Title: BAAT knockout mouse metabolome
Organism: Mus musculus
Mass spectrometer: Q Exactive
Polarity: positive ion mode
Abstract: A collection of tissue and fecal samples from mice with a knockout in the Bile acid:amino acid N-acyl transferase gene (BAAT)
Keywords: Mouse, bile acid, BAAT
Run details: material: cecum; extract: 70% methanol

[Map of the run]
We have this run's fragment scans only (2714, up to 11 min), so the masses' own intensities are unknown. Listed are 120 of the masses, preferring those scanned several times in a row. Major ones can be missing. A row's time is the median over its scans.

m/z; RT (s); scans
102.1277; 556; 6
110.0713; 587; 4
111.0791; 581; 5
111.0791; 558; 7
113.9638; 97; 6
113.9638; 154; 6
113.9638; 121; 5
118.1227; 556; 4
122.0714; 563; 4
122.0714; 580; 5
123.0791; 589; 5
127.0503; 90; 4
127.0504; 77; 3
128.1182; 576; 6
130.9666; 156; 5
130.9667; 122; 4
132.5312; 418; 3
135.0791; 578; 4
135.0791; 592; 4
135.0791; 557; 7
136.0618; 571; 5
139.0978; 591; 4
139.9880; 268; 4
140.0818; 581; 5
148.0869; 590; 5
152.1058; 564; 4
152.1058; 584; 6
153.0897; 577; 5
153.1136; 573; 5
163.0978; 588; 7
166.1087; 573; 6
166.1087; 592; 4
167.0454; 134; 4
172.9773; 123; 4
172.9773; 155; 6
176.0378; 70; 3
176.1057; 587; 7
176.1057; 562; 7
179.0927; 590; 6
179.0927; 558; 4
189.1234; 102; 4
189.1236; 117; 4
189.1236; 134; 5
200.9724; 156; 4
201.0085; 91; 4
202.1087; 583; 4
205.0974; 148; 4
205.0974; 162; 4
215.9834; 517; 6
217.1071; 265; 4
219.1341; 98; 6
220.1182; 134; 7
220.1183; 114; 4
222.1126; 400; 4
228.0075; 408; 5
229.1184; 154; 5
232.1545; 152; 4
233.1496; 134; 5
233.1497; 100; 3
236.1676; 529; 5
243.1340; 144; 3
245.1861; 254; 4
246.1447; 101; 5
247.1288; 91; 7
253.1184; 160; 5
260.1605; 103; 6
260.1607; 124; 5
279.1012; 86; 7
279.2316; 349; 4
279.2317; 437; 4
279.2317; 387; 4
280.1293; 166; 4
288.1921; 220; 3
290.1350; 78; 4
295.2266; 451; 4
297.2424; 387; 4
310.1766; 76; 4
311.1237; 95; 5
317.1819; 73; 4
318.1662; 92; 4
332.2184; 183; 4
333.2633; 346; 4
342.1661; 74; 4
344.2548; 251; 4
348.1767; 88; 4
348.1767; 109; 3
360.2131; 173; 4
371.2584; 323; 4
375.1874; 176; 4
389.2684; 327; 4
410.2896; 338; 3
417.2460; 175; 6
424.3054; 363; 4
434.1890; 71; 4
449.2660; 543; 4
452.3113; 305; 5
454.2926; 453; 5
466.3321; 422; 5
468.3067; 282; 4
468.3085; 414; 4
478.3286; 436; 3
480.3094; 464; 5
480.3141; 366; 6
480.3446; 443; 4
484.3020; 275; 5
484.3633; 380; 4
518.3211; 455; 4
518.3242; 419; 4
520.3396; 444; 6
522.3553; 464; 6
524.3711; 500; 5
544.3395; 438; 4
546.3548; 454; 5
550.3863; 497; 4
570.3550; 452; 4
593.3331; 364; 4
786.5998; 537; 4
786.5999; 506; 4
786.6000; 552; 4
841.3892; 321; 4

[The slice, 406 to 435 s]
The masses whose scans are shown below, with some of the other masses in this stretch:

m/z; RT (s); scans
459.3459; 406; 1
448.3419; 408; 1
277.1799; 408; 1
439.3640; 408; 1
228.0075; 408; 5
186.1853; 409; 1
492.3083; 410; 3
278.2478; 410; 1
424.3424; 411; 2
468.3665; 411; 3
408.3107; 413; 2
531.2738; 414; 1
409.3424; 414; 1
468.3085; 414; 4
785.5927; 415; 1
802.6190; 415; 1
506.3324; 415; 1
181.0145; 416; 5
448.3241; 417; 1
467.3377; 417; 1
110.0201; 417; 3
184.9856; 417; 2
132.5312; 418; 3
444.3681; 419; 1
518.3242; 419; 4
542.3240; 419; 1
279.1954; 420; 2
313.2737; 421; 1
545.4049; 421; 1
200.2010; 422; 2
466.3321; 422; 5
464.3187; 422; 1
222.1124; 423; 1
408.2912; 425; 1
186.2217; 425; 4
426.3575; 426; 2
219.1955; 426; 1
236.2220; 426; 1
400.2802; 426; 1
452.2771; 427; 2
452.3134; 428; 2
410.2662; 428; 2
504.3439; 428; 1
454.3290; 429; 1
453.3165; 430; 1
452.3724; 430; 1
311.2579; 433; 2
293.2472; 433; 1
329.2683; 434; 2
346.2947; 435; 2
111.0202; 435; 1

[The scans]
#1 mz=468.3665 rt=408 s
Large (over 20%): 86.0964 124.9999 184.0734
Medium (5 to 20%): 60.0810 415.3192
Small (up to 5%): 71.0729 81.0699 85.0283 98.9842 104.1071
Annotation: Low-mass fragments fit 86.0964 C5H12N+, 60.0810 C3H10N+.

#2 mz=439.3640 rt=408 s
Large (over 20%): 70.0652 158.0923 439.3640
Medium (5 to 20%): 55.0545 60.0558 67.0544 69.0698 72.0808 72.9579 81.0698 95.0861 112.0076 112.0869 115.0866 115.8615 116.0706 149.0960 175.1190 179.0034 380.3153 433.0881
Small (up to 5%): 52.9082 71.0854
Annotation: Likely the lipid FA 18:1 amide of arginine (C24H46N4O3, [M+H]+). Confidence 0.86.
Peak formulas, by exact mass:
55.0545 C4H7+
67.0544 C5H7+
69.0698 C5H9+
70.0652 C4H8N+
71.0854 C5H11+
72.0808 C4H10N+
81.0698 C6H9+
95.0861 C7H11+
112.0869 C5H10N3+
115.0866 C5H11N2O+
116.0706 C5H10NO2+
149.0960 C10H13O+
158.0923 C6H12N3O2+
175.1190 C6H15N4O2+
380.3153 C23H42NO3+ (loss of CH5N3)
439.3640 C24H47N4O3+ (precursor)

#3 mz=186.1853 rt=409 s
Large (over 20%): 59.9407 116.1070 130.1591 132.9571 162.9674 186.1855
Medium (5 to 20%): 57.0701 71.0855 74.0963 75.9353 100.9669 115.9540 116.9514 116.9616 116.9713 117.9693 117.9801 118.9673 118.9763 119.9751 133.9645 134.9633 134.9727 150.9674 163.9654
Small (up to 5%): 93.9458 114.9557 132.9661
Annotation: Ion C11H24NO+, likely [M+H]+ of C11H23NO; structure open.

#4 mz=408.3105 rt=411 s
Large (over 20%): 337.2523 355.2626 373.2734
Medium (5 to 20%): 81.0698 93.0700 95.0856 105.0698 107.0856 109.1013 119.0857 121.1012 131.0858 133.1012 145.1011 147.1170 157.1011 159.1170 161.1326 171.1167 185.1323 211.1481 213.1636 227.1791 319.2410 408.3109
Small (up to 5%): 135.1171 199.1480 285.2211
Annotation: Ion C24H42NO4+, likely [M+NH4]+ of C24H38O4; structure open. Confidence 0.95. Likely class: Steroids and steroid derivatives.
Candidates for C24H38O4 [M+NH4]+, with the chance of each:
12alpha-hydroxy-3-oxo-5beta-cholan-24-oate, CC(CCC(=O)O)C1CCC2C3CCC4CC(=O)CCC4(C)C3CC(O)C12C (21%)
7alpha-hydroxy-3-oxo-5beta-cholan-24-oate, CC(CCC(=O)O)C1CCC2C3C(O)CC4CC(=O)CCC4(C)C3CCC12C (20%)
6beta-Hydroxy-3-oxo-5beta-cholan-24-oic Acid, CC(CCC(=O)O)C1CCC2C3CC(O)C4CC(=O)CCC4(C)C3CCC12C (5%)
something else (54%)
Peak formulas, by exact mass:
81.0698 C6H9+
93.0700 C7H9+
95.0856 C7H11+
105.0698 C8H9+
107.0856 C8H11+
109.1013 C8H13+
119.0857 C9H11+
121.1012 C9H13+
131.0858 C10H11+
133.1012 C10H13+
135.1171 C10H15+
145.1011 C11H13+
147.1170 C11H15+
157.1011 C12H13+
159.1170 C12H15+
161.1326 C12H17+
171.1167 C13H15+
185.1323 C14H17+
199.1480 C15H19+
211.1481 C16H19+
213.1636 C16H21+
319.2410 C24H31+
337.2523 C24H33O+
355.2626 C24H35O2+ (loss of 2 H2O + NH3)
373.2734 C24H37O3+ (loss of H2O + NH3)
408.3109 C24H42NO4+ (precursor)

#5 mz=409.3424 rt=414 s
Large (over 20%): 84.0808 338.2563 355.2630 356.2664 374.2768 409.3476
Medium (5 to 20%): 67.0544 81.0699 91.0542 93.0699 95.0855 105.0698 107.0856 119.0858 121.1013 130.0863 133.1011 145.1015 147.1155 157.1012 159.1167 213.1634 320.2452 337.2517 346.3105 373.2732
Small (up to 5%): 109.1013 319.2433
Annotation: Ion C24H45N2O3+, likely [M+H]+ of C24H44N2O3; structure open.

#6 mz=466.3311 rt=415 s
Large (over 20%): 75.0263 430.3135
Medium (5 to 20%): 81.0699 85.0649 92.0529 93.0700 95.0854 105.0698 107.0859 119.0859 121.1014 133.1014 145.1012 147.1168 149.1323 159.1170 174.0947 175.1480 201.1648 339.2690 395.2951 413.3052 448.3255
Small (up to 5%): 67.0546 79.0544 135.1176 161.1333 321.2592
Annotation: Tentative composition C23H49NO6P+. This scan alone may not settle the call. Some main peaks are unassigned, so the spectrum may be mixed.

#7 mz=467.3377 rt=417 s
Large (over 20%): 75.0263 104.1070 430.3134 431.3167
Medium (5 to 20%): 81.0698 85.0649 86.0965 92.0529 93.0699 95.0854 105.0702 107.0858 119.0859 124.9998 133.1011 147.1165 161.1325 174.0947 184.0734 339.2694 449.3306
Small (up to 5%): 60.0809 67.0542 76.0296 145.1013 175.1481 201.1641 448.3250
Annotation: Losses from the precursor: 2 H2O to 431.3167. Low-mass fragments fit 161.1325 C12H17+, 147.1165 C11H15+, 133.1011 C10H13+, 119.0859 C9H11+, 107.0858 C8H11+, 105.0702 C8H9+, 104.1070 C5H14NO+, 95.0854 C7H11+, 93.0699 C7H9+, 86.0965 C5H12N+, 85.0649 C5H9O+, 81.0698 C6H9+. Commonly read as 104.1070 (choline), though other structures fit.

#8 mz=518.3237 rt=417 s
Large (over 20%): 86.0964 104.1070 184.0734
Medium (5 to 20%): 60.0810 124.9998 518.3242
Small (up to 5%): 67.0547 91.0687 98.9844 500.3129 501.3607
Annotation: Tentative composition C24H50NNaO7P+. This ion alone may not settle the call. Confidence 0.83.
Peak formulas, by exact mass:
60.0810 C3H10N+
86.0964 C5H12N+
104.1070 C5H14NO+
518.3242 C24H50NNaO7P+ (precursor)

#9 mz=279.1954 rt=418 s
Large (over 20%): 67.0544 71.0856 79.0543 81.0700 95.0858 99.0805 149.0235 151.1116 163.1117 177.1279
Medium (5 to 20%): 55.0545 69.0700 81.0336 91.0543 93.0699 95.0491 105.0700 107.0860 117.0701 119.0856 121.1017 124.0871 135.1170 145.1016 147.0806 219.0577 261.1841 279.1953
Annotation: Composition C17H27O3+; not identified further. Confidence 0.99.
Peak formulas, by exact mass:
55.0545 C4H7+
67.0544 C5H7+
69.0700 C5H9+
71.0856 C5H11+
79.0543 C6H7+
81.0336 C5H5O+ (loss of C12H22O2)
81.0700 C6H9+ (loss of C11H18O3)
91.0543 C7H7+ (loss of C10H20O3)
93.0699 C7H9+ (loss of C10H18O3)
95.0491 C6H7O+ (loss of C11H20O2)
95.0858 C7H11+ (loss of C10H16O3)
99.0805 C6H11O+ (loss of C11H16O2)
105.0700 C8H9+ (loss of C9H18O3)
107.0860 C8H11+ (loss of C9H16O3)
117.0701 C9H9+ (loss of C8H18O3)
119.0856 C9H11+ (loss of C8H16O3)
121.1017 C9H13+ (loss of C8H14O3)
135.1170 C10H15+ (loss of C7H12O3)
145.1016 C11H13+ (loss of C6H14O3)
147.0806 C10H11O+ (loss of C7H16O2)
151.1116 C10H15O+ (loss of C7H12O2)
163.1117 C11H15O+ (loss of C6H12O2)
177.1279 C12H17O+ (loss of C5H10O2)
261.1841 C17H25O2+ (loss of H2O)
279.1953 C17H27O3+ (precursor)

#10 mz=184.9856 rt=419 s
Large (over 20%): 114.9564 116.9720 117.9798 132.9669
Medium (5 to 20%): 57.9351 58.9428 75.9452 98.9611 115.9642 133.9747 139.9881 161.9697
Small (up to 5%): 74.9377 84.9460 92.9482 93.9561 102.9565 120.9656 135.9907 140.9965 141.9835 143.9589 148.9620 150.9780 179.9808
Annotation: Likely inorganic or metal-containing ion. Confidence 0.80.

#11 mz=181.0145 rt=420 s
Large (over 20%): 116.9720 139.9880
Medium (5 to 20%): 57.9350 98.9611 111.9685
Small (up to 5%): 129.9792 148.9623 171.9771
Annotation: Likely inorganic or metal-containing ion. Confidence 0.80.

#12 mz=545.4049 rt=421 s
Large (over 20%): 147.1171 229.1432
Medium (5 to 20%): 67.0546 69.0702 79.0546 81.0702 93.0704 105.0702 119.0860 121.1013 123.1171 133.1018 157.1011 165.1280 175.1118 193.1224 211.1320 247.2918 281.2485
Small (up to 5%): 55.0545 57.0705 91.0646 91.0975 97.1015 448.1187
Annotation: Ion C30H57O8+, likely [M+H]+ of C30H56O8; structure open. This scan alone may not settle the call. Confidence 0.90.
Peak formulas, by exact mass:
55.0545 C4H7+
67.0546 C5H7+
69.0702 C5H9+
79.0546 C6H7+
81.0702 C6H9+
93.0704 C7H9+
97.1015 C7H13+
105.0702 C8H9+
119.0860 C9H11+
121.1013 C9H13+
123.1171 C9H15+
133.1018 C10H13+
147.1171 C11H15+
157.1011 C12H13+
165.1280 C11H17O+
175.1118 C12H15O+
193.1224 C12H17O2+
211.1320 C12H19O3+
229.1432 C12H21O4+
281.2485 C18H33O2+

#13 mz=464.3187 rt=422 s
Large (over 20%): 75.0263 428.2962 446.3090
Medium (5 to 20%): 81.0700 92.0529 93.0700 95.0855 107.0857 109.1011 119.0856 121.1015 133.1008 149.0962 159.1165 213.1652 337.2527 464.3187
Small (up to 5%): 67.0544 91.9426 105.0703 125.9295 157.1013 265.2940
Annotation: Tentative composition C27H46NO3S+. Confidence 0.89. Likely class: Steroids and steroid derivatives.
Peak formulas, by exact mass:
67.0544 C5H7+
75.0263 C3H7S+
81.0700 C6H9+
92.0529 C3H10NS+
93.0700 C7H9+
95.0855 C7H11+
105.0703 C8H9+
107.0857 C8H11+
109.1011 C8H13+
119.0856 C9H11+
121.1015 C9H13+
133.1008 C10H13+
149.0962 C10H13O+
157.1013 C12H13+
159.1165 C12H15+
337.2527 C24H33O+
446.3090 C27H44NO2S+ (loss of H2O)
464.3187 C27H46NO3S+ (precursor)

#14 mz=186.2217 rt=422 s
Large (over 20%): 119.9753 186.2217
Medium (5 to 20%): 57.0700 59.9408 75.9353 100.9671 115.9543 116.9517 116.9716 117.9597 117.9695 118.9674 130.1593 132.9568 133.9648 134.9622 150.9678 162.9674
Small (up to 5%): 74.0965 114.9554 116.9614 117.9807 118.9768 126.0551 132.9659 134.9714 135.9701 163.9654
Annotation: Composition C12H28N+; not identified further.

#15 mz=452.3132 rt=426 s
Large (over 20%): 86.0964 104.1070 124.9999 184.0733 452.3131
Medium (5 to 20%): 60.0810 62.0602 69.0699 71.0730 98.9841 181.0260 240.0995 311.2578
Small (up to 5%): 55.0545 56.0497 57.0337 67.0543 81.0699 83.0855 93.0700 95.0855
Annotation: Ion C22H47NO6P+, likely [M+H]+ of C22H46NO6P; structure open. Confidence 0.98. Likely class: Glycerophospholipids.
Peak formulas, by exact mass:
60.0810 C3H10N+
62.0602 C2H8NO+
69.0699 C5H9+
86.0964 C5H12N+
98.9841 H4O4P+
104.1070 C5H14NO+
124.9999 C2H6O4P+
181.0260 C5H10O5P+
184.0733 C5H15NO4P+
240.0995 C8H19NO5P+
311.2578 C19H35O3+
452.3131 C22H47NO6P+ (precursor)

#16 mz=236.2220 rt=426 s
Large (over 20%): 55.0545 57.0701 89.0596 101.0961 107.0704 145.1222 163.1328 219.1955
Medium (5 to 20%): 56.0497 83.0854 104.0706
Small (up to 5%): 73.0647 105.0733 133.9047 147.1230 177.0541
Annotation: Likely 1-[2-(2-butoxyethoxy)ethoxy]butane, CCCCOCCOCCOCCCC (C12H26O3, [M+NH4]+). Confidence 0.78. Likely class: Organooxygen compounds.
Candidates for C12H26O3 [M+NH4]+, with the chance of each:
1-[2-(2-butoxyethoxy)ethoxy]butane, CCCCOCCOCCOCCCC (78%)
something else (22%)
Peak formulas, by exact mass:
55.0545 C4H7+
57.0701 C4H9+
73.0647 C4H9O+
83.0854 C6H11+
101.0961 C6H13O+
107.0704 C4H11O3+ (loss of C8H19N)
163.1328 C8H19O3+ (loss of C4H11N)
219.1955 C12H27O3+ (loss of NH3)

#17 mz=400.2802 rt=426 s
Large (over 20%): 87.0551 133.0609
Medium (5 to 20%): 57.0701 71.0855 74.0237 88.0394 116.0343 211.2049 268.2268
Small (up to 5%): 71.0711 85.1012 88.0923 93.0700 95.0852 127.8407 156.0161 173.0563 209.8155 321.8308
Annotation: Tentatively CCCCCCCCCCCCCC(=O)NCC(=O)NC(CC(N)=O)C(=O)O or a related isomer (C20H37N3O5, [M+H]+). Confidence 0.68. Likely class: Carboxylic acids and derivatives.
Peak formulas, by exact mass:
57.0701 C4H9+
71.0855 C5H11+
74.0237 C2H4NO2+
85.1012 C6H13+
87.0551 C3H7N2O+
88.0394 C3H6NO2+
116.0343 C4H6NO3+
133.0609 C4H9N2O3+
173.0563 C6H9N2O4+
211.2049 C14H27O+ (loss of C6H11N3O4)
268.2268 C16H30NO2+ (loss of C4H8N2O3)

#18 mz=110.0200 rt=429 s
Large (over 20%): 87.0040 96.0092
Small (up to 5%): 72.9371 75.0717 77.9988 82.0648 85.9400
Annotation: Likely inorganic or metal-containing ion. Confidence 0.92.

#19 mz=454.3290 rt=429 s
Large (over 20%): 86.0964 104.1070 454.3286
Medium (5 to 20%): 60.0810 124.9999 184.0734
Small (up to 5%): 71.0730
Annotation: Likely the lipid LPC O-14:0 (C22H48NO6P, [M+H]+). Confidence 0.81.
Peak formulas, by exact mass:
60.0810 C3H10N+
86.0964 C5H12N+
104.1070 C5H14NO+
124.9999 C2H6O4P+
184.0734 C5H15NO4P+
454.3286 C22H49NO6P+ (precursor)

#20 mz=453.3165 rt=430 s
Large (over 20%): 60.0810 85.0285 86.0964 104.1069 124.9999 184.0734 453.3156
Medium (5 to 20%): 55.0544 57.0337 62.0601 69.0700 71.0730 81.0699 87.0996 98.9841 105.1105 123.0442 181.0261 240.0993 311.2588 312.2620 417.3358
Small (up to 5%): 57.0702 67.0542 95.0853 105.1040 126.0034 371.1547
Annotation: Tentatively the lipid LPC O-14:1 (C22H46NO6P, [M+H]+). The selected precursor is its M+1 isotope peak. Confidence 0.63.

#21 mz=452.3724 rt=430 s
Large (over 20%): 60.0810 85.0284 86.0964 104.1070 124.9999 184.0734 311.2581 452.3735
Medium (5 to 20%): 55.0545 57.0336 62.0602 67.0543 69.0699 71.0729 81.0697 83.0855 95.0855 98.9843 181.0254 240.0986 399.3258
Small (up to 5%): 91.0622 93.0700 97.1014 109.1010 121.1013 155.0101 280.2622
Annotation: Low-mass fragments fit 104.1070 C5H14NO+, 95.0855 C7H11+, 86.0964 C5H12N+, 85.0284 C4H5O2+, 83.0855 C6H11+, 81.0697 C6H9+, 69.0699 C5H9+, 67.0543 C5H7+, 62.0602 C2H8NO+, 60.0810 C3H10N+, 57.0336 C3H5O+, 55.0545 C4H7+. Commonly read as 104.1070 (choline), 85.0284 (the acylcarnitine marker), though other structures fit.

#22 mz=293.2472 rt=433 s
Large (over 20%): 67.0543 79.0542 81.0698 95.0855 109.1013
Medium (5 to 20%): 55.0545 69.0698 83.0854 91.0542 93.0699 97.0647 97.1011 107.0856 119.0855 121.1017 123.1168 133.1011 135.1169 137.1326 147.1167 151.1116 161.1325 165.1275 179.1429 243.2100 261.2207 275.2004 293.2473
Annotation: Tentatively the lipid FA 18:3 methyl ester (C19H32O2, [M+H]+). Confidence 0.58.
Peak formulas, by exact mass:
55.0545 C4H7+
67.0543 C5H7+
69.0698 C5H9+
79.0542 C6H7+
81.0698 C6H9+
83.0854 C6H11+
91.0542 C7H7+
93.0699 C7H9+
95.0855 C7H11+ (loss of C12H22O2)
97.0647 C6H9O+ (loss of C13H24O)
97.1011 C7H13+ (loss of C12H20O2)
107.0856 C8H11+ (loss of C11H22O2)
109.1013 C8H13+ (loss of C11H20O2)
119.0855 C9H11+ (loss of C10H22O2)
121.1017 C9H13+ (loss of C10H20O2)
123.1168 C9H15+ (loss of C10H18O2)
133.1011 C10H13+ (loss of C9H20O2)
135.1169 C10H15+ (loss of C9H18O2)
137.1326 C10H17+ (loss of C9H16O2)
147.1167 C11H15+ (loss of C8H18O2)
151.1116 C10H15O+ (loss of C9H18O)
161.1325 C12H17+ (loss of C7H16O2)
165.1275 C11H17O+ (loss of C8H16O)
179.1429 C12H19O+ (loss of C7H14O)
243.2100 C18H27+
261.2207 C18H29O+ (loss of CH4O)
293.2473 C19H33O2+ (precursor)

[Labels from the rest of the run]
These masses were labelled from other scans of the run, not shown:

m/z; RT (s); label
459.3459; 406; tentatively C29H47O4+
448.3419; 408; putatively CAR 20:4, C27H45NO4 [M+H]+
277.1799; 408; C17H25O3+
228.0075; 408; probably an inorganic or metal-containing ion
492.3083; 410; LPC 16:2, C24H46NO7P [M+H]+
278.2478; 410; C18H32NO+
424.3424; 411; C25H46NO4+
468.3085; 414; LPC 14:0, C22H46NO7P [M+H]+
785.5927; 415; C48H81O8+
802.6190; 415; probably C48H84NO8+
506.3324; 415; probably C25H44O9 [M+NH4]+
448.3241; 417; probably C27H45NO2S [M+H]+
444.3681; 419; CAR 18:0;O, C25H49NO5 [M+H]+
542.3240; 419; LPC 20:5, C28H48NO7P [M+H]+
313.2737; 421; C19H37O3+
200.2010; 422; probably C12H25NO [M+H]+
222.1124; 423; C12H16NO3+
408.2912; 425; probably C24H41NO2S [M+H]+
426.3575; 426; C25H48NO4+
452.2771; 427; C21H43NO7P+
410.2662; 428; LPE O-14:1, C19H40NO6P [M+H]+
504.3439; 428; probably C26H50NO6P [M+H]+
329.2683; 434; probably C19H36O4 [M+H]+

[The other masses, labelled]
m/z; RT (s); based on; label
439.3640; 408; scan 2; likely FA 18:1 amide of arginine, C24H46N4O3 [M+H]+
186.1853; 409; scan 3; probably C11H23NO [M+H]+
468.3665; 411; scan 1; unassigned
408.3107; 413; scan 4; probably C24H38O4 [M+NH4]+
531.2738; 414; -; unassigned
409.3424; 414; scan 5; probably C24H44N2O3 [M+H]+
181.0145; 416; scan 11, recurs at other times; probably an inorganic or metal-containing ion (perhaps background, or a peak's tail)
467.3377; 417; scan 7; unassigned
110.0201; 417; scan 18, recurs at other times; probably an inorganic or metal-containing ion (perhaps background, or a peak's tail)
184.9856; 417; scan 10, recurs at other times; probably an inorganic or metal-containing ion (perhaps background, or a peak's tail)
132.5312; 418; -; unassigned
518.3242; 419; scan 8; tentatively C24H50NNaO7P+
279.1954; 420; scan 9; C17H27O3+
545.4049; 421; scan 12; probably C30H56O8 [M+H]+
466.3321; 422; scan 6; tentatively C23H49NO6P+ (the spectrum may be mixed)
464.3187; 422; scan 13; tentatively C27H46NO3S+
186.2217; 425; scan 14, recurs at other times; probably C12H28N+ (perhaps background, or a peak's tail)
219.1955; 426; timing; probably [M+H]+ of the molecule that gives 236.2220 (likely 1-[2-(2-butoxyethoxy)ethoxy]butane), usually a lab contaminant
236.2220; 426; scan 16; likely 1-[2-(2-butoxyethoxy)ethoxy]butane, C12H26O3 [M+NH4]+, usually a lab contaminant
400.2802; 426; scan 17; tentatively CCCCCCCCCCCCCC(=O)NCC(=O)NC(CC(N)=O)C(=O)O or an isomer, C20H37N3O5 [M+H]+
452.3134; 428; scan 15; probably C22H46NO6P [M+H]+
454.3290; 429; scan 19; likely LPC O-14:0, C22H48NO6P [M+H]+
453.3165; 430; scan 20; perhaps an isotope peak of C22H47NO6P+
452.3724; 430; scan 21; unassigned
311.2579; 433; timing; probably [M+H-H2O]+ of the molecule that gives 329.2683 (C19H36O4)
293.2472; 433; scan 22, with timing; tentatively FA 18:3 methyl ester, C19H32O2 [M+H]+, though it may just be [M+H-2H2O]+ of the molecule that gives 329.2683 (C19H36O4)
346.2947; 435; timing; probably [M+NH4]+ of the molecule that gives 329.2683 (C19H36O4)
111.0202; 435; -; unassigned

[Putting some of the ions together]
- At 426 s, 2 masses probably come from one molecule, likely 1-[2-(2-butoxyethoxy)ethoxy]butane (C12H26O3), usually a lab contaminant: 236.2220 [M+NH4]+ and 219.1955 [M+H]+.
- At 434 s, 3 masses probably come from one molecule, C19H36O4: 329.2683 [M+H]+, 346.2947 [M+NH4]+ and 311.2579 [M+H-H2O]+.